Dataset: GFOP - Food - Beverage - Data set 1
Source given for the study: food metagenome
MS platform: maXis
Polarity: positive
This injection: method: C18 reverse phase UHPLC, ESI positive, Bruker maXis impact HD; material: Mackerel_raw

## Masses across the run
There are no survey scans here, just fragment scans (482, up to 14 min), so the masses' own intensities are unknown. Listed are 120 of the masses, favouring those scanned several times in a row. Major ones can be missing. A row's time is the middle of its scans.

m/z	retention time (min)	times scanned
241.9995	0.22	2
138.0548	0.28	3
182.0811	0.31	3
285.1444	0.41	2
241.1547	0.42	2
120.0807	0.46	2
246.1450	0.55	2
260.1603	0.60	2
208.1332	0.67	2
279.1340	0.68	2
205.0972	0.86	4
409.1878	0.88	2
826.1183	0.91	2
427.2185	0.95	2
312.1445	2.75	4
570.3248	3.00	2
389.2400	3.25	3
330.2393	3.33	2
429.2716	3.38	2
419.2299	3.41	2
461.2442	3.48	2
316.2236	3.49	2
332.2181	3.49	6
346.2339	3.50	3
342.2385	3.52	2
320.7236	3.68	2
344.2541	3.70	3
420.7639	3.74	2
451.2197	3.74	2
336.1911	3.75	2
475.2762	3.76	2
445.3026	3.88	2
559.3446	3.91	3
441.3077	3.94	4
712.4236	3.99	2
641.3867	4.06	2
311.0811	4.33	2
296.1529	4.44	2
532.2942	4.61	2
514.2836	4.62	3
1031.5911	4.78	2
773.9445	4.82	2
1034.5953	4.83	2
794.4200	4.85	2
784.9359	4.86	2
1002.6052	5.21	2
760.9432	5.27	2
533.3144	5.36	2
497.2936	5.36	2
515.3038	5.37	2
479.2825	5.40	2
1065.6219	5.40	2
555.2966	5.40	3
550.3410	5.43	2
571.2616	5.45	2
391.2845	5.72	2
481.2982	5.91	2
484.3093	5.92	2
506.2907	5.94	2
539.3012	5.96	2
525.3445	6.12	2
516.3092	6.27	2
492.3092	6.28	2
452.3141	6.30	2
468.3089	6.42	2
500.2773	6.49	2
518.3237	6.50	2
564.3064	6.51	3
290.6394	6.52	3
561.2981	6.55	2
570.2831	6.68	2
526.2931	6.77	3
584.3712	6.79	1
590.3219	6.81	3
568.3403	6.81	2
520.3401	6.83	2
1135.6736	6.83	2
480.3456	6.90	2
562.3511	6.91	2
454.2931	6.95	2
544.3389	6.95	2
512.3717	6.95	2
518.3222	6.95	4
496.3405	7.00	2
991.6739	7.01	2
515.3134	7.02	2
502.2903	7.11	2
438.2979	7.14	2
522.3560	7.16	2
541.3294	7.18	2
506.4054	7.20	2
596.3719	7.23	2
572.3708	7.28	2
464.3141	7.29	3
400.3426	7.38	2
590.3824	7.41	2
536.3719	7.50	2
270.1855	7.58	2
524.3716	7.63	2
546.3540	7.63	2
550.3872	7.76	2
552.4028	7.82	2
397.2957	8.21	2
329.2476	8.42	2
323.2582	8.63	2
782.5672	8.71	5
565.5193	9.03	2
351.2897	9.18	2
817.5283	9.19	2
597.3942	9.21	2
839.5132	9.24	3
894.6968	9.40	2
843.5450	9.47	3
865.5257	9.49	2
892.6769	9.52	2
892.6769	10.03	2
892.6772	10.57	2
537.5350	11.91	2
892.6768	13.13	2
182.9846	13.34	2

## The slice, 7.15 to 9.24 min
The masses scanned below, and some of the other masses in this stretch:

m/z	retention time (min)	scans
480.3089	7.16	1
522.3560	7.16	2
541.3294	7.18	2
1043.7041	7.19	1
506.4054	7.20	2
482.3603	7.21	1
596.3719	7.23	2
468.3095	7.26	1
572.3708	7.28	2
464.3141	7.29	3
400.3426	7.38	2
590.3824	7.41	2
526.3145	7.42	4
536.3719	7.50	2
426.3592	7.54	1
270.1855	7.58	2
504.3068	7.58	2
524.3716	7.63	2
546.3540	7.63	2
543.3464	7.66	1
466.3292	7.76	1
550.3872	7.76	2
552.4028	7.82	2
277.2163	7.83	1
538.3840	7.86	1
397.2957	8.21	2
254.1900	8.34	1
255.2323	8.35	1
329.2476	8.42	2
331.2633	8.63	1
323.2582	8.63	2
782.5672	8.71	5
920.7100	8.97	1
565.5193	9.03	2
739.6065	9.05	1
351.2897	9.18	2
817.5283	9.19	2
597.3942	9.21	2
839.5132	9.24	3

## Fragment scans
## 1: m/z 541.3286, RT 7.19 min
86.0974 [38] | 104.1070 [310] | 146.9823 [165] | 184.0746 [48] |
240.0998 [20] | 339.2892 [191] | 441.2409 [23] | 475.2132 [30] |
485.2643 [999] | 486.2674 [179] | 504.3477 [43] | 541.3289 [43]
Mass differences fit C4H8 to 485.2643. Fragments with one fitting formula: 104.1070 C5H14NO+. No confident formula. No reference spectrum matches.

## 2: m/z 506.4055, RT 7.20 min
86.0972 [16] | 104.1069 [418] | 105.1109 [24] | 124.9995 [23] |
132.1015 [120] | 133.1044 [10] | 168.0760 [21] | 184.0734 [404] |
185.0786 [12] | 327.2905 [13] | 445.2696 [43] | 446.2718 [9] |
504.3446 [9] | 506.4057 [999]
Fragments with one fitting formula: 132.1015 C6H14NO2+, 104.1069 C5H14NO+. No confident formula. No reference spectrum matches.

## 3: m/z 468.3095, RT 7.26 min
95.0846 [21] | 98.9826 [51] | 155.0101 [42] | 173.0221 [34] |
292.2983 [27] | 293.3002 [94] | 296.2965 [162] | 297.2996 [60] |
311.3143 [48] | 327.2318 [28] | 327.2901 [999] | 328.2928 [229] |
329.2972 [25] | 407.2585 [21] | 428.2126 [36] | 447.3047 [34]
[M+H]+ of LPE 17:0, C22H46NO7P (rule-based lipid annotation).
Fragment ions: m/z 155.0101 C3H8O5P+ | m/z 327.2901 C20H39O3+

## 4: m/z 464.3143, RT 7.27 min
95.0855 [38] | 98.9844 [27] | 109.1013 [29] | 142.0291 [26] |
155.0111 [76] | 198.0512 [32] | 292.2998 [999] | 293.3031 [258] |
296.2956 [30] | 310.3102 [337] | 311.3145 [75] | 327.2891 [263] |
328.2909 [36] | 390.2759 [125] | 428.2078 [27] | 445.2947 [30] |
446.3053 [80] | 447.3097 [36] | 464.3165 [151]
Tentatively the lipid LPE O-18:2 (C23H46NO6P, [M+H]+).
Fragment ions: m/z 155.0111 C3H8O5P+ | m/z 292.2998 C20H38N+ | m/z 310.3102 C20H40NO+ | m/z 327.2891 C20H39O3+ | m/z 390.2759 C20H41NO4P+ loss of C3H6O2 | m/z 464.3165 precursor

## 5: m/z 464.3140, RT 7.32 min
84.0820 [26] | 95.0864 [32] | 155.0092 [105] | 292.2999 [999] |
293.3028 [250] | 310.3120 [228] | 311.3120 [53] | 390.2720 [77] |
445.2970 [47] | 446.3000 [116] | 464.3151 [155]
Tentatively the lipid LPE O-18:2 (C23H46NO6P, [M+H]+). A better scan would help confirm this.
Fragment ions: m/z 292.2999 C20H38N+ | m/z 464.3151 precursor

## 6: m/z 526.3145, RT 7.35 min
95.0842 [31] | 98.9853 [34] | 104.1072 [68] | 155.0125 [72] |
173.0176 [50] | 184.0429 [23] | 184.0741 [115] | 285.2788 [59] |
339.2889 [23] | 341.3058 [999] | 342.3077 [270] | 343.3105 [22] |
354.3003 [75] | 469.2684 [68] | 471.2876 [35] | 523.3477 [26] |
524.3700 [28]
Tentatively the lipid LPS 18:0 (C24H48NO9P, [M+H]+).
Fragment ions: m/z 104.1072 C5H14NO+ | m/z 184.0741 C5H15NO4P+ | m/z 285.2788 C18H37O2+ | m/z 341.3058 C21H41O3+ | m/z 354.3003 C21H40NO3+

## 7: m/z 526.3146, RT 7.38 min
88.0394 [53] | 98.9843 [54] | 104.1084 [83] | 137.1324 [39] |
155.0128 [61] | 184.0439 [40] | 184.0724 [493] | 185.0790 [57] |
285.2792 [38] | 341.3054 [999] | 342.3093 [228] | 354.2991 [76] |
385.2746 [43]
Tentatively the lipid LPS 18:0 (C24H48NO9P, [M+H]+).
Fragment ions: m/z 88.0394 C3H6NO2+ | m/z 98.9843 H4O4P+ | m/z 184.0724 C5H15NO4P+ | m/z 341.3054 C21H41O3+ | m/z 354.2991 C21H40NO3+

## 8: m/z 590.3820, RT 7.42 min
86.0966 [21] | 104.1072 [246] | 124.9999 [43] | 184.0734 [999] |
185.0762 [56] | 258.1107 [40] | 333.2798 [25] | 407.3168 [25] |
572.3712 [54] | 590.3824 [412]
C30H57NO8P+; most likely C30H56NO8P as [M+H]+. No structure assigned. Likely class: Glycerophospholipids.
Fragment ions: m/z 104.1072 C5H14NO+ | m/z 124.9999 C2H6O4P+ | m/z 184.0734 C5H15NO4P+ | m/z 258.1107 C8H21NO6P+ | m/z 572.3712 C30H55NO7P+ loss of H2O | m/z 590.3824 precursor
Ranked candidates for C30H56NO8P [M+H]+: CCCCCc1oc(CCCCCCCCCCC(=O)OCC(O)COP(=O)([O-])OCC[N+](C)(C)C)c(C)c1C (in silico) 0.13 | CCCCCc1oc(CCCCCCCCCCC(=O)OC(CO)COP(=O)([O-])OCC[N+](C)(C)C)c(C)c1C (in silico) 0.07 | other 0.80

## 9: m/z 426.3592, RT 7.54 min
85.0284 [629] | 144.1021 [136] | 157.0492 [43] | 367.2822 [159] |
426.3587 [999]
The ion is C25H48NO4+. Likely class: Fatty Acyls.
Fragment ions: m/z 85.0284 C4H5O2+ | m/z 144.1021 C7H14NO2+ | m/z 157.0492 C7H9O4+ | m/z 426.3587 precursor

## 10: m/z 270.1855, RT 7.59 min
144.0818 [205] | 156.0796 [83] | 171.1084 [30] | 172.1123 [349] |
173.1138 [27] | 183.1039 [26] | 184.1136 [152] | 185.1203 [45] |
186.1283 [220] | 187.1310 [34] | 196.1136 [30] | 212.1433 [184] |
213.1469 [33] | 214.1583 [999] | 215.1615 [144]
C18H24NO+; most likely C18H23NO as [M+H]+. No structure assigned.
Fragment ions: m/z 172.1123 C12H14N+ loss of C6H10O | m/z 186.1283 C13H16N+ loss of C5H8O | m/z 212.1433 C15H18N+ loss of C3H6O | m/z 214.1583 C15H20N+ loss of C3H4O

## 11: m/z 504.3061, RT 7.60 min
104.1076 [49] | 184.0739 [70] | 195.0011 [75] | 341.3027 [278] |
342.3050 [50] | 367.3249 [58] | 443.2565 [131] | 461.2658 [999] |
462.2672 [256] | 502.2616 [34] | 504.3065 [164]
The ion is C23H48NNaO7P+. A better scan would help confirm this.

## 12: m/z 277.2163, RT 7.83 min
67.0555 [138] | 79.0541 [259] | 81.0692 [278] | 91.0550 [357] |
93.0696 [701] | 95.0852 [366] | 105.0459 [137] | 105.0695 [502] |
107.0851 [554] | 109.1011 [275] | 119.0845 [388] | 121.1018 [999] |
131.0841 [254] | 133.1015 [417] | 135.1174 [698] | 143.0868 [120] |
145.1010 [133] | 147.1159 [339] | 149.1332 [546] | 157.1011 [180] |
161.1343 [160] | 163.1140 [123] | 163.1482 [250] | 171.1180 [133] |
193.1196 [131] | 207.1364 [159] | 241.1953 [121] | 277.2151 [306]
The ion is C18H29O2+.
Fragment ions: m/z 79.0541 C6H7+ | m/z 81.0692 C6H9+ | m/z 91.0550 C7H7+ | m/z 93.0696 C7H9+ | m/z 95.0852 C7H11+ | m/z 105.0695 C8H9+ | m/z 107.0851 C8H11+ | m/z 109.1011 C8H13+ | m/z 121.1018 C9H13+ | m/z 133.1015 C10H13+ | m/z 135.1174 C10H15+ | m/z 145.1010 C11H13+ | m/z 147.1159 C11H15+ | m/z 149.1332 C11H17+ | m/z 163.1482 C12H19+ | m/z 241.1953 C18H25+ loss of 2 H2O | m/z 277.2151 precursor

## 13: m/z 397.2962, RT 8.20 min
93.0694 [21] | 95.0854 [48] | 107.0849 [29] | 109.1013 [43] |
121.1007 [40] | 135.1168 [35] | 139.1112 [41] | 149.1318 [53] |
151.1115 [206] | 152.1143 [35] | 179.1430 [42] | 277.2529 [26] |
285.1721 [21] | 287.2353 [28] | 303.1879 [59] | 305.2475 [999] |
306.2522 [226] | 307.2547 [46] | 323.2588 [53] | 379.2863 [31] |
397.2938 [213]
C23H41O5+; most likely C23H40O5 as [M+H]+. No structure assigned. Likely class: Fatty Acyls.
Fragment ions: m/z 95.0854 C7H11+ | m/z 109.1013 C8H13+ | m/z 121.1007 C9H13+ | m/z 139.1112 C9H15O+ | m/z 149.1318 C11H17+ | m/z 151.1115 C10H15O+ | m/z 179.1430 C12H19O+ | m/z 305.2475 C20H33O2+ loss of C3H8O3 | m/z 323.2588 C20H35O3+ loss of C3H6O2 | m/z 397.2938 precursor
Ranked candidates for C23H40O5 [M+H]+: CCCc1oc(CCCCCCCCCCC(=O)OCC(O)CO)c(C)c1C (in silico) 0.14 | CCCc1oc(CCCCCCCCCCC(=O)OC(CO)CO)c(C)c1C (in silico) 0.08 | other 0.78

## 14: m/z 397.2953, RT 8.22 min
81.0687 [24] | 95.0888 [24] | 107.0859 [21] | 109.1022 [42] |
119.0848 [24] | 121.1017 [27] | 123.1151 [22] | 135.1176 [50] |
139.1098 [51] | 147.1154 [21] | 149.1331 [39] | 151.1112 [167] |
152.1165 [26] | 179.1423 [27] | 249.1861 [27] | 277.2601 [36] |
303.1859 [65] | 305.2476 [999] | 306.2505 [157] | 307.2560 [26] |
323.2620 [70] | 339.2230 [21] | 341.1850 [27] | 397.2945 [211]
Tentative composition C23H41O5+. Another ion of the same compound would help confirm this.
Fragment ions: m/z 135.1176 C10H15+ | m/z 151.1112 C10H15O+ | m/z 305.2476 C20H33O2+ loss of C3H8O3 | m/z 397.2945 precursor

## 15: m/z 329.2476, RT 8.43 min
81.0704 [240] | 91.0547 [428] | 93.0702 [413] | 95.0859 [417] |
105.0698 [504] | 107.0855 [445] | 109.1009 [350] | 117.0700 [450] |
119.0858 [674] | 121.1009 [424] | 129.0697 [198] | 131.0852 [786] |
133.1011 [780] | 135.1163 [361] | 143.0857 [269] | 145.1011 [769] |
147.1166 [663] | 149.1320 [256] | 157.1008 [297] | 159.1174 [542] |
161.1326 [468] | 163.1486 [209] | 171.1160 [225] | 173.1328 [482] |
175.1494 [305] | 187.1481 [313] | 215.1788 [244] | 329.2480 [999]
The ion is C22H33O2+. Likely class: Fatty Acyls.
Fragment ions: m/z 81.0704 C6H9+ | m/z 91.0547 C7H7+ | m/z 93.0702 C7H9+ | m/z 95.0859 C7H11+ | m/z 105.0698 C8H9+ | m/z 107.0855 C8H11+ | m/z 109.1009 C8H13+ | m/z 117.0700 C9H9+ | m/z 119.0858 C9H11+ | m/z 121.1009 C9H13+ | m/z 129.0697 C10H9+ | m/z 131.0852 C10H11+ | m/z 133.1011 C10H13+ | m/z 135.1163 C10H15+ | m/z 143.0857 C11H11+ | m/z 145.1011 C11H13+ | m/z 147.1166 C11H15+ | m/z 149.1320 C11H17+ | m/z 157.1008 C12H13+ | m/z 159.1174 C12H15+ | m/z 161.1326 C12H17+ | m/z 163.1486 C12H19+ | m/z 171.1160 C13H15+ | m/z 173.1328 C13H17+ | m/z 187.1481 C14H19+ | m/z 215.1788 C16H23+ | m/z 329.2480 precursor

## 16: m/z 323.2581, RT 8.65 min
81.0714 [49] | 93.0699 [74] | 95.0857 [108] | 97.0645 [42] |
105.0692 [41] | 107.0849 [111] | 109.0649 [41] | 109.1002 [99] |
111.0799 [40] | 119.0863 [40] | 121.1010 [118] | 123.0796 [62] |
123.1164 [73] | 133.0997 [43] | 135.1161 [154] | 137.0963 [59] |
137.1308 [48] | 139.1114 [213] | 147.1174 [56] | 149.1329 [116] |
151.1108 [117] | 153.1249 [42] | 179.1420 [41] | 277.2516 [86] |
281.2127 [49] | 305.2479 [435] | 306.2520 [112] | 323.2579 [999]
C20H35O3+; most likely C20H34O3 as [M+H]+. No structure assigned.
Fragment ions: m/z 93.0699 C7H9+ | m/z 95.0857 C7H11+ | m/z 97.0645 C6H9O+ | m/z 105.0692 C8H9+ | m/z 107.0849 C8H11+ | m/z 109.0649 C7H9O+ | m/z 109.1002 C8H13+ | m/z 111.0799 C7H11O+ | m/z 119.0863 C9H11+ | m/z 121.1010 C9H13+ | m/z 123.0796 C8H11O+ | m/z 123.1164 C9H15+ | m/z 135.1161 C10H15+ | m/z 137.0963 C9H13O+ | m/z 139.1114 C9H15O+ | m/z 147.1174 C11H15+ | m/z 149.1329 C11H17+ | m/z 151.1108 C10H15O+ | m/z 277.2516 C19H33O+ loss of CH2O2 | m/z 305.2479 C20H33O2+ loss of H2O | m/z 323.2579 precursor
Ranked candidates for C20H34O3 [M+H]+: CCCc1oc(CCCCCCCCCCC(=O)O)c(C)c1C 0.47 | CC1=C(CCC(C)CCCC(C)CC(=O)O)C(C)(C)CCC1=O 0.04 | other 0.49

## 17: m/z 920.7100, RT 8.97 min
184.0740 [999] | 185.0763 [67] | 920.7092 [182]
PC 46:5, C54H98NO8P, [M+H]+; phosphatidylcholine by its class-specific fragments.
Fragment ions: m/z 184.0740 C5H15NO4P+

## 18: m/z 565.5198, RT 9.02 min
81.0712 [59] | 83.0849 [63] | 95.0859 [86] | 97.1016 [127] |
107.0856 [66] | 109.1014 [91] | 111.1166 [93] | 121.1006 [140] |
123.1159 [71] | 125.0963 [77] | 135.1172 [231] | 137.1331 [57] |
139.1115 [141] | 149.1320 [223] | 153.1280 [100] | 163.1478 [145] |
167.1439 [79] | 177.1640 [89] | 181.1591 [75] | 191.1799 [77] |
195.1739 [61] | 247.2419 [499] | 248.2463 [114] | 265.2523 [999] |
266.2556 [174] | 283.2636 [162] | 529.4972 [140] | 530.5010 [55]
The ion is C36H69O4+. Likely class: Fatty Acyls.
Fragment ions: m/z 83.0849 C6H11+ | m/z 95.0859 C7H11+ | m/z 97.1016 C7H13+ | m/z 107.0856 C8H11+ | m/z 109.1014 C8H13+ | m/z 111.1166 C8H15+ | m/z 121.1006 C9H13+ | m/z 123.1159 C9H15+ | m/z 125.0963 C8H13O+ | m/z 135.1172 C10H15+ | m/z 137.1331 C10H17+ | m/z 139.1115 C9H15O+ | m/z 149.1320 C11H17+ | m/z 153.1280 C10H17O+ | m/z 163.1478 C12H19+ | m/z 167.1439 C11H19O+ | m/z 177.1640 C13H21+ | m/z 181.1591 C12H21O+ | m/z 191.1799 C14H23+ | m/z 195.1739 C13H23O+ | m/z 247.2419 C18H31+ | m/z 265.2523 C18H33O+ | m/z 283.2636 C18H35O2+ | m/z 529.4972 C36H65O2+ loss of 2 H2O

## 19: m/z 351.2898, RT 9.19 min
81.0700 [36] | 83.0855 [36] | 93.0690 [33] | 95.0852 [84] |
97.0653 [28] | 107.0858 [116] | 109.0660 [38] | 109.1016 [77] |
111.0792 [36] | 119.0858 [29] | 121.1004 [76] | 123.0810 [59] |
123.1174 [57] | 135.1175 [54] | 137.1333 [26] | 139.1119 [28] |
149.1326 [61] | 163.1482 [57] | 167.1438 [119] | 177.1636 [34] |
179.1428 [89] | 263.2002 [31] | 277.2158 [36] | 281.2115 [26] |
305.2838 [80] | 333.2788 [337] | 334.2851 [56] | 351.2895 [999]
[M+H]+ of C22H38O3; a weak lead is 3,4-Dimethyl-5-pentyl-2-furanundecanoic acid, CCCCCc1oc(CCCCCCCCCCC(=O)O)c(C)c1C or something close to it.
Fragment ions: m/z 81.0700 C6H9+ | m/z 83.0855 C6H11+ | m/z 93.0690 C7H9+ | m/z 95.0852 C7H11+ | m/z 97.0653 C6H9O+ | m/z 107.0858 C8H11+ | m/z 109.1016 C8H13+ | m/z 119.0858 C9H11+ | m/z 121.1004 C9H13+ | m/z 123.0810 C8H11O+ | m/z 123.1174 C9H15+ | m/z 135.1175 C10H15+ | m/z 137.1333 C10H17+ | m/z 139.1119 C9H15O+ | m/z 149.1326 C11H17+ | m/z 163.1482 C12H19+ | m/z 167.1438 C11H19O+ | m/z 177.1636 C13H21+ | m/z 179.1428 C12H19O+ | m/z 263.2002 C17H27O2+ loss of C5H12O | m/z 277.2158 C18H29O2+ loss of C4H10O | m/z 281.2115 C17H29O3+ loss of C5H10 | m/z 305.2838 C21H37O+ loss of CH2O2 | m/z 333.2788 C22H37O2+ loss of H2O | m/z 351.2895 precursor
Ranked candidates for C22H38O3 [M+H]+: 3,4-Dimethyl-5-pentyl-2-furanundecanoic acid, CCCCCc1oc(CCCCCCCCCCC(=O)O)c(C)c1C 0.41 | 11-(5-hexyl-4-methylfuran-2-yl)undecanoic acid, CCCCCCc1oc(CCCCCCCCCCC(=O)O)cc1C 0.04 | other 0.55

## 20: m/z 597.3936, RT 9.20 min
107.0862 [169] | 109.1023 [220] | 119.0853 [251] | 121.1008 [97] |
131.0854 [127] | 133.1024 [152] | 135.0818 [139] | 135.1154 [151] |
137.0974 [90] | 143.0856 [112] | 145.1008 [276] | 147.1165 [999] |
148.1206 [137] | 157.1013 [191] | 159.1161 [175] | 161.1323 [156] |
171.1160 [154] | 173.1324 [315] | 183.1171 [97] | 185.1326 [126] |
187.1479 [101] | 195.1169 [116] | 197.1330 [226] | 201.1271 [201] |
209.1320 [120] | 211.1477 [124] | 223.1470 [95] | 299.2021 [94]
The ion is C40H53O4+. Likely class: Prenol lipids.
Fragment ions: m/z 107.0862 C8H11+ | m/z 119.0853 C9H11+ | m/z 121.1008 C9H13+ | m/z 131.0854 C10H11+ | m/z 143.0856 C11H11+ | m/z 145.1008 C11H13+ | m/z 147.1165 C11H15+ | m/z 157.1013 C12H13+ | m/z 159.1161 C12H15+ | m/z 161.1323 C12H17+ | m/z 171.1160 C13H15+ | m/z 173.1324 C13H17+ | m/z 183.1171 C14H15+ | m/z 185.1326 C14H17+ | m/z 187.1479 C14H19+ | m/z 195.1169 C15H15+ | m/z 197.1330 C15H17+ | m/z 201.1271 C14H17O+ | m/z 209.1320 C16H17+ | m/z 211.1477 C16H19+

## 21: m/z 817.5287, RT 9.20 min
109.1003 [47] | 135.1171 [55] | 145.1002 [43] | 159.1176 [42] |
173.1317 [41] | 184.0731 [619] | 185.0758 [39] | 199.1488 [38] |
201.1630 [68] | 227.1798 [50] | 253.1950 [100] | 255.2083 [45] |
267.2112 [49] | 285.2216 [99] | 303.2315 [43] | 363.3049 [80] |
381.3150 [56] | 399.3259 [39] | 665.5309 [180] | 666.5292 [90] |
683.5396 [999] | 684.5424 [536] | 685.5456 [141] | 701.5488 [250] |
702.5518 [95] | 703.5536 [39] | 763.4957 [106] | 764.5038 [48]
Mass differences fit 3 H2O to 763.4957. Fragments with one fitting formula: 135.1171 C10H15+. No confident formula. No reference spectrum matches.

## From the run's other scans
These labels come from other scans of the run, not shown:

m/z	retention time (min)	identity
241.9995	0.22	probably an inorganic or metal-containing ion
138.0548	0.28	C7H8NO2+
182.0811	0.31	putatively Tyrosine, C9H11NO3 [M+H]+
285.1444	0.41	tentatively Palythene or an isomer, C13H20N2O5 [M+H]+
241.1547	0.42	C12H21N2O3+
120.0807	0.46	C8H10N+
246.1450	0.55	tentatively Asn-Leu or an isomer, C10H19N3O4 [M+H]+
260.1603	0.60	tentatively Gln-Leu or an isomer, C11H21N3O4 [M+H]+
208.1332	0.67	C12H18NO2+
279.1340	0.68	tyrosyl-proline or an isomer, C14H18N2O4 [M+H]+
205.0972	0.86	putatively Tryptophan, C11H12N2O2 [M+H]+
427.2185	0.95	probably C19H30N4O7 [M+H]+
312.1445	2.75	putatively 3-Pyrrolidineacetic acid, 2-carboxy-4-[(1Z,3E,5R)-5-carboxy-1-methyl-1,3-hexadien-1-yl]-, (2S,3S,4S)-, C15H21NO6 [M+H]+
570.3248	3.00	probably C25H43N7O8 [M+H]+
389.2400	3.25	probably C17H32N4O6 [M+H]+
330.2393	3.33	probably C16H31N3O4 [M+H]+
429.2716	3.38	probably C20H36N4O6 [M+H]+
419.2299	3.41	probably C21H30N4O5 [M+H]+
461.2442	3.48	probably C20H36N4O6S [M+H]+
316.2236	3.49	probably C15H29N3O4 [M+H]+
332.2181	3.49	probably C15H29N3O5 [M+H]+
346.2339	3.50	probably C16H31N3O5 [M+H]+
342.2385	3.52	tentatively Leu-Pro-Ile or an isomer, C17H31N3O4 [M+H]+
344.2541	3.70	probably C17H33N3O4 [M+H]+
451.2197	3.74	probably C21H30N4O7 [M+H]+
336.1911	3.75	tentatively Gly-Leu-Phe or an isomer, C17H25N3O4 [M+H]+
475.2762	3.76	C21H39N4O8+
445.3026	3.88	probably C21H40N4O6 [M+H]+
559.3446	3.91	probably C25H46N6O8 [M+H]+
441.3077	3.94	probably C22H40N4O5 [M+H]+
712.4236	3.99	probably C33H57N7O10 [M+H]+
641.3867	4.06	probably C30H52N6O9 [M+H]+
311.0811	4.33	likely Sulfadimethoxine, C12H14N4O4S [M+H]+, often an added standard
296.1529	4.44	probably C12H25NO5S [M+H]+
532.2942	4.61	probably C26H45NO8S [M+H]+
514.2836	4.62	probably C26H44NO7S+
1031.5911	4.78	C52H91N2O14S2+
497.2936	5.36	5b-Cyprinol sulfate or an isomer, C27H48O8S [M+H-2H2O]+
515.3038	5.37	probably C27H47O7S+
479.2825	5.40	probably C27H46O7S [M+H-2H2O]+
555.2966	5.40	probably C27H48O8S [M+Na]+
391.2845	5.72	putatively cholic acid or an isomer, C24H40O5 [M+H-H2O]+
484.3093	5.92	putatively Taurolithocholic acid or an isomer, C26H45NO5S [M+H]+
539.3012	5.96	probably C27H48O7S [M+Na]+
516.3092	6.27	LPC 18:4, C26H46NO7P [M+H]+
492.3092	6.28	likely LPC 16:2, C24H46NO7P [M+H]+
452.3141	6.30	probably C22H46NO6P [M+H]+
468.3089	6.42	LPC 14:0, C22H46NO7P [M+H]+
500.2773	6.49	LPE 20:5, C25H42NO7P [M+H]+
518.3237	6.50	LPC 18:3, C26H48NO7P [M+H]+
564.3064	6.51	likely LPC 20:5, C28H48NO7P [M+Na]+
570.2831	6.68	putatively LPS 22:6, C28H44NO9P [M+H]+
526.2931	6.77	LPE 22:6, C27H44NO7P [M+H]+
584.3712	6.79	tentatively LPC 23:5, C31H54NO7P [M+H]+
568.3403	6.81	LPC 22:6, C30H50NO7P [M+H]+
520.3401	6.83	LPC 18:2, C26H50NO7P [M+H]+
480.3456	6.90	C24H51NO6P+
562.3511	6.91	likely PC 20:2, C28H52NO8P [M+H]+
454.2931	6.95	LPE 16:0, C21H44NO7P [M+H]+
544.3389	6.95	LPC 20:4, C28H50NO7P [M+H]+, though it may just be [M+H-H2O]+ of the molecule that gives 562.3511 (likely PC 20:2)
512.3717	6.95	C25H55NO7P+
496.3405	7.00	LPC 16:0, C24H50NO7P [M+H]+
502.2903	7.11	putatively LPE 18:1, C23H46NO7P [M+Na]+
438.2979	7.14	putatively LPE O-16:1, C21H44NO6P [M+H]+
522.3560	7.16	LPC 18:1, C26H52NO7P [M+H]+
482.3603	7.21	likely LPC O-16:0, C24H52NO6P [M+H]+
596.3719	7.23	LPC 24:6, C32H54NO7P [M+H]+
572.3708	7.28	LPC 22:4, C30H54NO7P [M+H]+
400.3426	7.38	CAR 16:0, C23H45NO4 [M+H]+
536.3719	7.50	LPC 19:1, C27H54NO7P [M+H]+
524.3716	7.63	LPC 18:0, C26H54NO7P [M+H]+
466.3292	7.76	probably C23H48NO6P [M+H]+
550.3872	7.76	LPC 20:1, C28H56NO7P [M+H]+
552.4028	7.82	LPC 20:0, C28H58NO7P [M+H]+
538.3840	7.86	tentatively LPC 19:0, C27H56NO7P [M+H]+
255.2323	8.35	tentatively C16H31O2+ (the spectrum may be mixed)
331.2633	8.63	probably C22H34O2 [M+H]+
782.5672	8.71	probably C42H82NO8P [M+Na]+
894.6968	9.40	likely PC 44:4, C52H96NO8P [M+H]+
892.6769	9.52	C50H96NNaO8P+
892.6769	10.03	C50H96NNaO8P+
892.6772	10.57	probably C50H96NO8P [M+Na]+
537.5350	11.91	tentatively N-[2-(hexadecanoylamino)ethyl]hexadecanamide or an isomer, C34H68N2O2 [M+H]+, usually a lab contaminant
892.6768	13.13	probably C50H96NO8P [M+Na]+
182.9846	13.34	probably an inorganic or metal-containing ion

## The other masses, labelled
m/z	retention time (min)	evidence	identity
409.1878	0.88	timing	probably [2M+H]+ of the molecule that gives 205.0972 (putatively Tryptophan)
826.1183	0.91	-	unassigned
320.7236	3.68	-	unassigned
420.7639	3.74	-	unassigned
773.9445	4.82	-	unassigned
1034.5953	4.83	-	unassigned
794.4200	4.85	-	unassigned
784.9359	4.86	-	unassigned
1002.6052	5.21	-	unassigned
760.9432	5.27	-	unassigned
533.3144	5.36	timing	probably [M+H]+ of the molecule that gives 555.2966 (C27H48O8S)
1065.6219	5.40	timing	probably [2M+H]+ of the molecule that gives 497.2936 (5b-Cyprinol sulfate or an isomer)
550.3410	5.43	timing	probably [M+NH4]+ of the molecule that gives 497.2936 (5b-Cyprinol sulfate or an isomer)
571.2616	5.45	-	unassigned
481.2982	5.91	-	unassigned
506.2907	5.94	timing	probably [M+Na]+ of the molecule that gives 484.3093 (putatively Taurolithocholic acid or an isomer)
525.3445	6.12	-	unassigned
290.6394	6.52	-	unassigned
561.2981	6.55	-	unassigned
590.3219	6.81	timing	probably [M+Na]+ of the molecule that gives 568.3403 (LPC 22:6)
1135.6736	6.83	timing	probably [2M+H]+ of the molecule that gives 568.3403 (LPC 22:6)
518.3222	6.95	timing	probably [M+Na]+ of the molecule that gives 496.3405 (LPC 16:0)
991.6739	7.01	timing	probably [2M+H]+ of the molecule that gives 496.3405 (LPC 16:0)
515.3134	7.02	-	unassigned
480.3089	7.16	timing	probably [M+H]+ of the molecule that gives 502.2903 (putatively LPE 18:1)
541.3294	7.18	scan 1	unassigned
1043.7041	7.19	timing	probably [2M+H]+ of the molecule that gives 522.3560 (LPC 18:1)
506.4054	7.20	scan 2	unassigned
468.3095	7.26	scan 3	LPE 17:0, C22H46NO7P [M+H]+
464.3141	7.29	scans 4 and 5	tentatively LPE O-18:2, C23H46NO6P [M+H]+
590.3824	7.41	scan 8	probably C30H56NO8P [M+H]+
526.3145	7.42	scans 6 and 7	tentatively LPS 18:0, C24H48NO9P [M+H]+
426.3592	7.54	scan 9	C25H48NO4+
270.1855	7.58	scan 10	probably C18H23NO [M+H]+
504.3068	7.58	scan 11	probably C23H48NNaO7P+
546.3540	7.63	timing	probably [M+Na]+ of the molecule that gives 524.3716 (LPC 18:0)
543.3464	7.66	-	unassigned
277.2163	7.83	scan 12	C18H29O2+
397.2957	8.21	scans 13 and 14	probably C23H40O5 [M+H]+
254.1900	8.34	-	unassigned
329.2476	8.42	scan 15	C22H33O2+
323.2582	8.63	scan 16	probably C20H34O3 [M+H]+
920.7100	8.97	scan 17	PC 46:5, C54H98NO8P [M+H]+
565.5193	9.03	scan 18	C36H69O4+
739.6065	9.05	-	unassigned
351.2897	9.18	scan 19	tentatively 3,4-Dimethyl-5-pentyl-2-furanundecanoic acid or an isomer, C22H38O3 [M+H]+
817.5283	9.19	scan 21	unassigned
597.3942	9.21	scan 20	C40H53O4+
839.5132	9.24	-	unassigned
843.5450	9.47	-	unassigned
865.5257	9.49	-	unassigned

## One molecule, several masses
- At 0.86 min, 2 masses probably come from one molecule, putatively Tryptophan (C11H12N2O2): 205.0972 [M+H]+ and 409.1878 [2M+H]+.
- At 5.36 min, 3 masses probably come from one molecule, 5b-Cyprinol sulfate or an isomer (C27H48O8S): 497.2936 [M+H-2H2O]+, 550.3410 [M+NH4]+ and 1065.6219 [2M+H]+.
- At 5.40 min, 2 masses probably come from one molecule, C27H48O8S: 555.2966 [M+Na]+ and 533.3144 [M+H]+.
- At 5.92 min, 2 masses probably come from one molecule, putatively Taurolithocholic acid or an isomer (C26H45NO5S): 484.3093 [M+H]+ and 506.2907 [M+Na]+.
- At 6.81 min, 3 masses probably come from one molecule, LPC 22:6 (C30H50NO7P): 568.3403 [M+H]+, 590.3219 [M+Na]+ and 1135.6736 [2M+H]+.
- At 7.00 min, 3 masses probably come from one molecule, LPC 16:0 (C24H50NO7P): 496.3405 [M+H]+, 518.3222 [M+Na]+ and 991.6739 [2M+H]+.
- At 7.11 min, 2 masses probably come from one molecule, putatively LPE 18:1 (C23H46NO7P): 502.2903 [M+Na]+ and 480.3089 [M+H]+.
- At 7.16 min, 2 masses probably come from one molecule, LPC 18:1 (C26H52NO7P): 522.3560 [M+H]+ and 1043.7041 [2M+H]+.
- At 7.63 min, 2 masses probably come from one molecule, LPC 18:0 (C26H54NO7P): 524.3716 [M+H]+ and 546.3540 [M+Na]+.